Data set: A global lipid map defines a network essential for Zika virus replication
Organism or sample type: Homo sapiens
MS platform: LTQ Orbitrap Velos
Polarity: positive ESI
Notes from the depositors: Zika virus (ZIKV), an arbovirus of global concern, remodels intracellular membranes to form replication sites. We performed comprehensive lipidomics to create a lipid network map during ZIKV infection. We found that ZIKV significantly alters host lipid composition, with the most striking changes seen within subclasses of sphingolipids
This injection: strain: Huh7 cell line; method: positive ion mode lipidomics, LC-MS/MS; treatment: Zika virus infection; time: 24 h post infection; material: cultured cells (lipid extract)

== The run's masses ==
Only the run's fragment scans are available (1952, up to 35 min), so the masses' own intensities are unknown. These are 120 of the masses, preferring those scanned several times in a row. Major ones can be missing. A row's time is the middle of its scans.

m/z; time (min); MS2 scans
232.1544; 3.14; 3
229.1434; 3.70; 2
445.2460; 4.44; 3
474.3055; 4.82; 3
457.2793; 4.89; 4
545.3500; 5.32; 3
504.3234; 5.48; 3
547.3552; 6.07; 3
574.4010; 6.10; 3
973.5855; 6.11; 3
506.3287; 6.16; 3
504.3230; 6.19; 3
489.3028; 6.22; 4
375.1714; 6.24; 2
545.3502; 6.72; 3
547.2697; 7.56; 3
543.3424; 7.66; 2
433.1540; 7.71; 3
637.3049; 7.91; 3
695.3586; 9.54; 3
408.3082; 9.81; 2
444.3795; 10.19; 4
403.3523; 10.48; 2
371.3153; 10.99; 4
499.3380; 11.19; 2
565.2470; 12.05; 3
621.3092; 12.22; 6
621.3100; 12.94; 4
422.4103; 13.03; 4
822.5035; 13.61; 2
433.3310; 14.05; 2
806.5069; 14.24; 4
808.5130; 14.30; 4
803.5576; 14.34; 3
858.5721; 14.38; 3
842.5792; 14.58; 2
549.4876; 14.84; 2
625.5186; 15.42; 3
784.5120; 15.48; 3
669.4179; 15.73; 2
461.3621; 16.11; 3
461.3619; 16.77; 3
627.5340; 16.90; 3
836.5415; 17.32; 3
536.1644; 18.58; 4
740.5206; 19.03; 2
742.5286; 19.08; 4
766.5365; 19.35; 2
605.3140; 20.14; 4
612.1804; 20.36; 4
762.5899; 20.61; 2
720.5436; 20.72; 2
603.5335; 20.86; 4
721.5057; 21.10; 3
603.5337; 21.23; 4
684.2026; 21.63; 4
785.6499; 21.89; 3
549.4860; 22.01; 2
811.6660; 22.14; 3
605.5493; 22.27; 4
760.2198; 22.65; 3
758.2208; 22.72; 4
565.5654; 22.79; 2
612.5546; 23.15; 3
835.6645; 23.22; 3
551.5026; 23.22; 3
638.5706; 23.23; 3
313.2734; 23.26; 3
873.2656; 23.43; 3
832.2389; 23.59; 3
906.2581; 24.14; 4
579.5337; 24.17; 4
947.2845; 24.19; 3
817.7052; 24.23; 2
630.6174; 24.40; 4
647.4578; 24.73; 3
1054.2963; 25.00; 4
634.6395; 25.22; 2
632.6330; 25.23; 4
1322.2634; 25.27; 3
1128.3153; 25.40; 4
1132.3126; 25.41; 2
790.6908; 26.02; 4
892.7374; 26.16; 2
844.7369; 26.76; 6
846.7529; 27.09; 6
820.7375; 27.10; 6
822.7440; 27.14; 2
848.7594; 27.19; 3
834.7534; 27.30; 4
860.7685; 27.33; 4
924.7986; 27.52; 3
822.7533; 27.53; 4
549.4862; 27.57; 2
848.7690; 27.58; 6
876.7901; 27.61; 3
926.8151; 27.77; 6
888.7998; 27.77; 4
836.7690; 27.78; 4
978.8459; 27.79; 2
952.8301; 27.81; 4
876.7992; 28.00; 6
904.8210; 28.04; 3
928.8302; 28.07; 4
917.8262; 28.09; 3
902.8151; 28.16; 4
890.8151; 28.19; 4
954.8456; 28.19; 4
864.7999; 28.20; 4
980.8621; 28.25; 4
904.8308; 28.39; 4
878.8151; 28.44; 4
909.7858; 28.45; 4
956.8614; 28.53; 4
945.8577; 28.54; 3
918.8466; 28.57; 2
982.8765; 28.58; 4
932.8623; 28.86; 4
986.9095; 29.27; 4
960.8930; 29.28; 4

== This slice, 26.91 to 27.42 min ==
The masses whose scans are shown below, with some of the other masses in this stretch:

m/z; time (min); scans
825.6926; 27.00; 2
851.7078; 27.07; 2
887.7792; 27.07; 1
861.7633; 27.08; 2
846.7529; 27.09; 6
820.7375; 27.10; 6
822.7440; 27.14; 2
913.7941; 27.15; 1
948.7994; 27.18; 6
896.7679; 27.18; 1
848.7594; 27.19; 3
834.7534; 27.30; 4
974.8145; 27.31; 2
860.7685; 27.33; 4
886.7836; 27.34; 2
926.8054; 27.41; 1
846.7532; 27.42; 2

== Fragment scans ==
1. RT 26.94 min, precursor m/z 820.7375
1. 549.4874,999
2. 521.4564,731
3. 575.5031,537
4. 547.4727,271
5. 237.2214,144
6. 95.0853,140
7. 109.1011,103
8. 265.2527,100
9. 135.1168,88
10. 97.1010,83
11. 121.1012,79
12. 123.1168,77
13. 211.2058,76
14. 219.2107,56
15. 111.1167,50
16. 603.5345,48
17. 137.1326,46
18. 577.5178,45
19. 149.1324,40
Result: Lipid: TG 48:2 (C51H94O6, [M+NH4]+).
Annotated peaks: 603.5345 C39H71O4+; 577.5178 C37H69O4+; 575.5031 C37H67O4+; 549.4874 C35H65O4+; 547.4727 C35H63O4+; 521.4564 C33H61O4+; 265.2527 C18H33O+; 237.2214 C16H29O+; 219.2107 C16H27+; 211.2058 C14H27O+; 149.1324 C11H17+; 137.1326 C10H17+; 135.1168 C10H15+; 123.1168 C9H15+; 121.1012 C9H13+; 111.1167 C8H15+; 109.1011 C8H13+; 97.1010 C7H13+; 95.0853 C7H11+

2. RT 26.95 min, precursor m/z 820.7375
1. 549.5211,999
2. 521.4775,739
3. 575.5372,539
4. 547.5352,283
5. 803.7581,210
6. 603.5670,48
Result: Ion formula probably C51H98NO6+. A better scan would help confirm this.

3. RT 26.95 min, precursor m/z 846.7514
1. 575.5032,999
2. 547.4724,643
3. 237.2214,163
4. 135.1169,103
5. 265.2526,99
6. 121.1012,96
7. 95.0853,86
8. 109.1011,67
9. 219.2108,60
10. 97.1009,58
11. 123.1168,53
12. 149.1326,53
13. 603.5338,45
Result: triacylglycerol; TG 50:3; C53H96O6; [M+NH4]+. Sum composition; the individual chains are not resolved.
Annotated peaks: 603.5338 C39H71O4+; 575.5032 C37H67O4+; 547.4724 C35H63O4+; 265.2526 C18H33O+; 237.2214 C16H29O+; 219.2108 C16H27+; 149.1326 C11H17+; 135.1169 C10H15+; 123.1168 C9H15+; 121.1012 C9H13+; 109.1011 C8H13+; 97.1009 C7H13+; 95.0853 C7H11+

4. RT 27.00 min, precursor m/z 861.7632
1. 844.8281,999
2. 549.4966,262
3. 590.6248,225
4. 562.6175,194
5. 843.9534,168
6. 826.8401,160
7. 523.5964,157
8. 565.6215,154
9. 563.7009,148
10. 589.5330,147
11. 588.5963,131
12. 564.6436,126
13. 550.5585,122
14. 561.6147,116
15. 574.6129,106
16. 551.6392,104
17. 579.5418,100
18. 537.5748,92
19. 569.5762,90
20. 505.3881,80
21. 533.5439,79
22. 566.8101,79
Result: The ion is C53H101N2O6+. Another ion of the same compound would help confirm this.

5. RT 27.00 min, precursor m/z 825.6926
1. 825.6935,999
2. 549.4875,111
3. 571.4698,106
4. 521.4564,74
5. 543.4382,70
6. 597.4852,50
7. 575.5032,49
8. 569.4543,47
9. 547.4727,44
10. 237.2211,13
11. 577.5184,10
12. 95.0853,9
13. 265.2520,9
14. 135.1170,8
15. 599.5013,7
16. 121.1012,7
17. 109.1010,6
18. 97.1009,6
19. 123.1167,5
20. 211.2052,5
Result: C51H94NaO6+; most likely C51H94O6 as [M+Na]+. No structure assigned. (p = 0.99).
Annotated peaks: 825.6935 precursor; 597.4852 C37H66NaO4+; 569.4543 C35H62NaO4+; 547.4727 C35H63O4+; 543.4382 C33H60NaO4+; 521.4564 C33H61O4+; 265.2520 C18H33O+; 237.2211 C16H29O+; 211.2052 C14H27O+; 135.1170 C10H15+; 123.1167 C9H15+; 121.1012 C9H13+; 109.1010 C8H13+; 97.1009 C7H13+; 95.0853 C7H11+

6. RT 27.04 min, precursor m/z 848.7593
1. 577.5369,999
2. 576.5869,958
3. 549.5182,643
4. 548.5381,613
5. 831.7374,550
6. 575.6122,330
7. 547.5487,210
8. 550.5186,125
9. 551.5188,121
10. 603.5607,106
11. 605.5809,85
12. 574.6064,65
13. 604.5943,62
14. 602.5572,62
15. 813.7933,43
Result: Ion formula probably C53H100NO6+. The selected precursor is its M+2 isotope peak.

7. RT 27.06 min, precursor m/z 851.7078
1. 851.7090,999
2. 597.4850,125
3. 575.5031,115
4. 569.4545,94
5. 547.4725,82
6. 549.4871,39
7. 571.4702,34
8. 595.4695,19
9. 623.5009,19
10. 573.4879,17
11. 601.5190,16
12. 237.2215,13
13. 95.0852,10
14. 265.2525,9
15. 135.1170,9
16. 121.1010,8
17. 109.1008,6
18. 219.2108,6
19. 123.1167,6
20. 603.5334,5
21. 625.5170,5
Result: Appears at about the same time as scan 3, and the two masses fit one molecule, C53H96O6, as [M+NH4]+ there and [M+Na]+ here. So this ion is probably C53H96NaO6+.
Annotated peaks: 851.7090 precursor; 623.5009 C39H68NaO4+; 595.4695 C37H64NaO4+; 547.4725 C35H63O4+; 265.2525 C18H33O+; 237.2215 C16H29O+; 219.2108 C16H27+; 135.1170 C10H15+; 123.1167 C9H15+; 121.1010 C9H13+; 109.1008 C8H13+; 95.0852 C7H11+

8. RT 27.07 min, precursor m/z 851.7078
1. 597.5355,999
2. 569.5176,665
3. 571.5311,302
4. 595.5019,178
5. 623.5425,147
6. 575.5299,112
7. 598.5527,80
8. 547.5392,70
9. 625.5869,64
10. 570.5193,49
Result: Appears at about the same time as scan 3, and together they fit one molecule, C53H96O6, as [M+NH4]+ there and [M+Na]+ here. So this ion is probably C53H96NaO6+.

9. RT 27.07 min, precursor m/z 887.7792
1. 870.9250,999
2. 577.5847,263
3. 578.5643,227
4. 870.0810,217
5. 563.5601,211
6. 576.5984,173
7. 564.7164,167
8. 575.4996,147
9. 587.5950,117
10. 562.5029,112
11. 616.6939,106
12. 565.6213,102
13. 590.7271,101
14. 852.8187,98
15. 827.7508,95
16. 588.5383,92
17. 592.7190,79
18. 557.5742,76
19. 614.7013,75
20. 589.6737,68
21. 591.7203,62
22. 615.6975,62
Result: Ion formula probably C55H103N2O6+. Another ion of the same compound would help confirm this.

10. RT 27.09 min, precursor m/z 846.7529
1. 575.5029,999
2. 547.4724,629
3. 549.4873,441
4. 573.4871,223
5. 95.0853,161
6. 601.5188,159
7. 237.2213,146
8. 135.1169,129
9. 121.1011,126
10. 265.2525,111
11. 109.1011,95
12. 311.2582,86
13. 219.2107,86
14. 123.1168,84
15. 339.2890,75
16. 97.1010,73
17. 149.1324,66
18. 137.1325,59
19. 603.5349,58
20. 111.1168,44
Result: Lipid: TG 50:3 (C53H96O6, [M+NH4]+).
Annotated peaks: 603.5349 C39H71O4+; 601.5188 C39H69O4+; 575.5029 C37H67O4+; 573.4871 C37H65O4+; 549.4873 C35H65O4+; 547.4724 C35H63O4+; 339.2890 C21H39O3+; 311.2582 C19H35O3+; 265.2525 C18H33O+; 237.2213 C16H29O+; 219.2107 C16H27+; 149.1324 C11H17+; 137.1325 C10H17+; 135.1169 C10H15+; 123.1168 C9H15+; 121.1011 C9H13+; 111.1168 C8H15+; 109.1011 C8H13+; 97.1010 C7H13+; 95.0853 C7H11+

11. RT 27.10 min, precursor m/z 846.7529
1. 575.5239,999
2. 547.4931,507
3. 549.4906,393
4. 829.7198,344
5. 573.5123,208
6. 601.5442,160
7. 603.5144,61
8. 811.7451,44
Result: The ion is C53H100NO6+. (p = 0.95).
Annotated peaks: 601.5442 C39H71NO3+•; 575.5239 C34H71O6+; 573.5123 C37H67NO3+•; 547.4931 C32H67O6+

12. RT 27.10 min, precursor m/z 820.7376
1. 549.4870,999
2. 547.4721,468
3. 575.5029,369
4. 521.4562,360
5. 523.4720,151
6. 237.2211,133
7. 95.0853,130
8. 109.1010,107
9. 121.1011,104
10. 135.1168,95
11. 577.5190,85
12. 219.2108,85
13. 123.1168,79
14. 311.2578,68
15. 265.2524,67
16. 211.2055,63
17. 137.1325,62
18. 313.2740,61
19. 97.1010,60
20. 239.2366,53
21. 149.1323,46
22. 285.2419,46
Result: [M+NH4]+ of TG 48:2, C51H94O6 (rule-based lipid annotation).
Annotated peaks: 577.5190 C37H69O4+; 575.5029 C37H67O4+; 549.4870 C35H65O4+; 547.4721 C35H63O4+; 523.4720 C33H63O4+; 521.4562 C33H61O4+; 313.2740 C19H37O3+; 311.2578 C19H35O3+; 285.2419 C17H33O3+; 265.2524 C18H33O+; 239.2366 C16H31O+; 237.2211 C16H29O+; 219.2108 C16H27+; 211.2055 C14H27O+; 149.1323 C11H17+; 137.1325 C10H17+; 135.1168 C10H15+; 123.1168 C9H15+; 121.1011 C9H13+; 109.1010 C8H13+; 97.1010 C7H13+; 95.0853 C7H11+

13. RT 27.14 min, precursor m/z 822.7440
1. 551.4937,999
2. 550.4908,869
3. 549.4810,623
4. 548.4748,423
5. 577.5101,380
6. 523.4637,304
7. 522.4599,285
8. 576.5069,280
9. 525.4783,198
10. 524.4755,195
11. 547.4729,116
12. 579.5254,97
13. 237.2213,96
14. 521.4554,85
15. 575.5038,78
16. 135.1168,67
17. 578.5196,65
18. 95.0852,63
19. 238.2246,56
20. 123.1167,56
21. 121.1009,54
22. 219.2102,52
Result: Ion formula probably C51H98NO6+. The selected precursor is its M+2 isotope peak.

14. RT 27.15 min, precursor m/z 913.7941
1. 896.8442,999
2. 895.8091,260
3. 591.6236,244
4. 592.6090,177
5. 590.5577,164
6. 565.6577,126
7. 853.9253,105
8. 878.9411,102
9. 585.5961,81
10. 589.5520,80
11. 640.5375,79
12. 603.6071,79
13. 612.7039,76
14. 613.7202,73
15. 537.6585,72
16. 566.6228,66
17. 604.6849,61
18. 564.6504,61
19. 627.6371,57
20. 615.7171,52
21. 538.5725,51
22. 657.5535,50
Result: Ion formula probably C57H105N2O6+. Another ion of the same compound would help confirm this.

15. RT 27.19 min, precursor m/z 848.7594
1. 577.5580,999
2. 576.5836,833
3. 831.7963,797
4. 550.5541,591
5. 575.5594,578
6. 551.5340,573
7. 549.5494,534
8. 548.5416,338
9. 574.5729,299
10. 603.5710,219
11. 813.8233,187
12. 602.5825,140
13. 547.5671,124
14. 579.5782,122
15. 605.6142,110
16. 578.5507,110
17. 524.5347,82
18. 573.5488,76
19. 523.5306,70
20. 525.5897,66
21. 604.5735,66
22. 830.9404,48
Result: The ion is C53H100NO6+. The selected precursor is its M+2 isotope peak.

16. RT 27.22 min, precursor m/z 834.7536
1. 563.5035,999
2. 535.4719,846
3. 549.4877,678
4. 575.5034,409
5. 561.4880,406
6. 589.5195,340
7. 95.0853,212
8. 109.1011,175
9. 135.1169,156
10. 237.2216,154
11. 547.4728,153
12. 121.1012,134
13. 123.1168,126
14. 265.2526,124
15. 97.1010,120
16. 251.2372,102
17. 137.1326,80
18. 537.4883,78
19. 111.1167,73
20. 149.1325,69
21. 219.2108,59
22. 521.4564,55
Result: Level 3: TG 49:2 | C52H96O6 | [M+NH4]+.
Annotated peaks: 589.5195 C38H69O4+; 575.5034 C37H67O4+; 563.5035 C36H67O4+; 561.4880 C36H65O4+; 549.4877 C35H65O4+; 547.4728 C35H63O4+; 537.4883 C34H65O4+; 535.4719 C34H63O4+; 521.4564 C33H61O4+; 265.2526 C18H33O+; 251.2372 C17H31O+; 237.2216 C16H29O+; 219.2108 C16H27+; 149.1325 C11H17+; 137.1326 C10H17+; 135.1169 C10H15+; 123.1168 C9H15+; 121.1012 C9H13+; 111.1167 C8H15+; 109.1011 C8H13+; 97.1010 C7H13+; 95.0853 C7H11+

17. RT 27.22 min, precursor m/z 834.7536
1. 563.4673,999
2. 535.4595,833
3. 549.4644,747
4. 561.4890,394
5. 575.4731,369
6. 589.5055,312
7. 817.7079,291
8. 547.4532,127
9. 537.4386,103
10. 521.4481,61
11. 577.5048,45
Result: The ion is C52H100NO6+. (p = 0.97). Class: Glycerolipids. A better scan would help confirm this.
Annotated peaks: 589.5055 C37H67NO4+•; 563.4673 C35H63O5+; 561.4890 C36H65O4+; 537.4386 C32H59NO5+•; 535.4595 C33H61NO4+•

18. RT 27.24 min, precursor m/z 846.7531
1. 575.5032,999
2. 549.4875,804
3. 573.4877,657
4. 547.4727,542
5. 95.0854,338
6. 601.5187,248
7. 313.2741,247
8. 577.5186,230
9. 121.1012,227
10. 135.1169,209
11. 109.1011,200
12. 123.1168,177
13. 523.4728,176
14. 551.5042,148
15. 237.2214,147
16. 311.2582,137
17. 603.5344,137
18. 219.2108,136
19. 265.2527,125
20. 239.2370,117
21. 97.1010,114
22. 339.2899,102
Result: triacylglycerol; TG 50:3; C53H96O6; [M+NH4]+.
Annotated peaks: 603.5344 C39H71O4+; 601.5187 C39H69O4+; 577.5186 C37H69O4+; 575.5032 C37H67O4+; 573.4877 C37H65O4+; 551.5042 C35H67O4+; 549.4875 C35H65O4+; 547.4727 C35H63O4+; 523.4728 C33H63O4+; 339.2899 C21H39O3+; 313.2741 C19H37O3+; 311.2582 C19H35O3+; 265.2527 C18H33O+; 239.2370 C16H31O+; 237.2214 C16H29O+; 219.2108 C16H27+; 135.1169 C10H15+; 123.1168 C9H15+; 121.1012 C9H13+; 109.1011 C8H13+; 97.1010 C7H13+; 95.0854 C7H11+

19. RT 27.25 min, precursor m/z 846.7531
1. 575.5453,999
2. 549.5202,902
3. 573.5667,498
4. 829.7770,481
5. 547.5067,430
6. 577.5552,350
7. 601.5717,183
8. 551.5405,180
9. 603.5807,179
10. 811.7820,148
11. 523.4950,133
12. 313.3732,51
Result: Ion formula probably C53H100NO6+.

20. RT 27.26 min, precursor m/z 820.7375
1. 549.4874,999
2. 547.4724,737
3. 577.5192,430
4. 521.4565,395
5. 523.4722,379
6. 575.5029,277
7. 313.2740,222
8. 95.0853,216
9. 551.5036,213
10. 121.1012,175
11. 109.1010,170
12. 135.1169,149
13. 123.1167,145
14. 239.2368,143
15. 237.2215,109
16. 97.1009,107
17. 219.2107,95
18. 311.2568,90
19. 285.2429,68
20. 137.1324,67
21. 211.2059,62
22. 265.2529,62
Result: Level 3: TG 48:2 | C51H94O6 | [M+NH4]+. Only the total of carbons and double bonds is known.
Annotated peaks: 577.5192 C37H69O4+; 575.5029 C37H67O4+; 551.5036 C35H67O4+; 549.4874 C35H65O4+; 547.4724 C35H63O4+; 523.4722 C33H63O4+; 521.4565 C33H61O4+; 313.2740 C19H37O3+; 311.2568 C19H35O3+; 285.2429 C17H33O3+; 265.2529 C18H33O+; 239.2368 C16H31O+; 237.2215 C16H29O+; 219.2107 C16H27+; 211.2059 C14H27O+; 137.1324 C10H17+; 135.1169 C10H15+; 123.1167 C9H15+; 121.1012 C9H13+; 109.1010 C8H13+; 97.1009 C7H13+; 95.0853 C7H11+

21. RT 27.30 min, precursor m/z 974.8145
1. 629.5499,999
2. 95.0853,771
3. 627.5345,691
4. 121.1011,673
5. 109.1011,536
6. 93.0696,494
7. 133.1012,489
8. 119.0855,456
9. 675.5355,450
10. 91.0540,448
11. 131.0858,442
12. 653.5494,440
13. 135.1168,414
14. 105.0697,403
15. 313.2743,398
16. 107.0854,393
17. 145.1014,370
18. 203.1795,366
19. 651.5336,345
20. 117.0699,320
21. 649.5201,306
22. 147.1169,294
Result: Level 3: TG 60:9 | C63H104O6 | [M+NH4]+. Only the total of carbons and double bonds is known.
Annotated peaks: 675.5355 C45H71O4+; 653.5494 C43H73O4+; 651.5336 C43H71O4+; 649.5201 C43H69O4+; 629.5499 C41H73O4+; 627.5345 C41H71O4+; 313.2743 C19H37O3+; 203.1795 C15H23+; 147.1169 C11H15+; 145.1014 C11H13+; 135.1168 C10H15+; 133.1012 C10H13+; 131.0858 C10H11+; 121.1011 C9H13+; 119.0855 C9H11+; 117.0699 C9H9+; 109.1011 C8H13+; 107.0854 C8H11+; 105.0697 C8H9+; 95.0853 C7H11+; 93.0696 C7H9+; 91.0540 C7H7+

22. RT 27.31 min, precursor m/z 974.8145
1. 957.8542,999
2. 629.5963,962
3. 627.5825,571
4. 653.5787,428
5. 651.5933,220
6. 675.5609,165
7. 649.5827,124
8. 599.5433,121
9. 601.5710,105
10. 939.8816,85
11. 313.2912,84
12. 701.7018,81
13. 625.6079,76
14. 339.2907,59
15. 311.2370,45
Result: Ion formula probably C63H108NO6+. A better scan would help confirm this.

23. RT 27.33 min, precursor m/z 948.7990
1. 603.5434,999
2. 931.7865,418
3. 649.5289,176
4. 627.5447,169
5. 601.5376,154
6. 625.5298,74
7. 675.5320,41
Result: Ion formula probably C61H106NO6+. A better scan would help confirm this. (p = 0.88).
Annotated peaks: 675.5320 C45H71O4+; 649.5289 C39H71NO6+•; 601.5376 C36H73O6+

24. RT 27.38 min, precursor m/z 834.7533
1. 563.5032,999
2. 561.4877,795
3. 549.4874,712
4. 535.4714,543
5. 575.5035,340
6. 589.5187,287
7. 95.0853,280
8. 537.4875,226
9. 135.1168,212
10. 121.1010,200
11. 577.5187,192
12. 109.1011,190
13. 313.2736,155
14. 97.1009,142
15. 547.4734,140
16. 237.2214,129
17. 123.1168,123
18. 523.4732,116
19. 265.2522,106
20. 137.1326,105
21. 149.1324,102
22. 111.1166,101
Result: [M+NH4]+ of TG 49:2, C52H96O6 (rule-based lipid annotation). Only the total of carbons and double bonds is known.
Annotated peaks: 589.5187 C38H69O4+; 577.5187 C37H69O4+; 575.5035 C37H67O4+; 563.5032 C36H67O4+; 561.4877 C36H65O4+; 549.4874 C35H65O4+; 547.4734 C35H63O4+; 537.4875 C34H65O4+; 535.4714 C34H63O4+; 523.4732 C33H63O4+; 313.2736 C19H37O3+; 265.2522 C18H33O+; 237.2214 C16H29O+; 149.1324 C11H17+; 137.1326 C10H17+; 135.1168 C10H15+; 123.1168 C9H15+; 121.1010 C9H13+; 111.1166 C8H15+; 109.1011 C8H13+; 97.1009 C7H13+; 95.0853 C7H11+

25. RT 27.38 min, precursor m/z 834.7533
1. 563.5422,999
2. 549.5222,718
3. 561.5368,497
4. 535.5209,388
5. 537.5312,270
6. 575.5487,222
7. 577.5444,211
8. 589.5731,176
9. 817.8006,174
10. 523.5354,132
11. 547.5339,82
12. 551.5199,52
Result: The ion is C52H100NO6+. (p = 0.98). Class: Glycerolipids. A better scan would help confirm this.
Annotated peaks: 563.5422 C37H71O3+; 549.5222 C36H69O3+

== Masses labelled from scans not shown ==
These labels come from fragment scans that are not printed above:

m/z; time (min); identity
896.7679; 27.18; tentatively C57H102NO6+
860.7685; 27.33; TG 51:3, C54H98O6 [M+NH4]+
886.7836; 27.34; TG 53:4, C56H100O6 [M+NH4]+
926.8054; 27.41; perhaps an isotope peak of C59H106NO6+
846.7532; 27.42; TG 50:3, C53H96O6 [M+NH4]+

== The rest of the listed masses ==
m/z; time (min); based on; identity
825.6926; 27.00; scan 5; probably C51H94O6 [M+Na]+
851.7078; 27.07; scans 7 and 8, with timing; probably [M+Na]+ of the molecule that gives 846.7529 (TG 50:3)
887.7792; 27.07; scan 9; tentatively C55H103N2O6+
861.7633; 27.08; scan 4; probably C53H101N2O6+
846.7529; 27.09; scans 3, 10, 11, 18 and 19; TG 50:3, C53H96O6 [M+NH4]+
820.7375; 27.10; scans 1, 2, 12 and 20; TG 48:2, C51H94O6 [M+NH4]+
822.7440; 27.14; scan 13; perhaps an isotope peak of C51H98NO6+
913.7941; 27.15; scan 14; tentatively C57H105N2O6+
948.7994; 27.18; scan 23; tentatively C61H106NO6+
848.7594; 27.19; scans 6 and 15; perhaps an isotope peak of C53H100NO6+
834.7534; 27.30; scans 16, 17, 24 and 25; TG 49:2, C52H96O6 [M+NH4]+
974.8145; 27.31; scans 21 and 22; TG 60:9, C63H104O6 [M+NH4]+

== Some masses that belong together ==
- At 27.09 min, 2 masses probably come from one molecule, TG 50:3 (C53H96O6): 846.7529 [M+NH4]+ and 851.7078 [M+Na]+.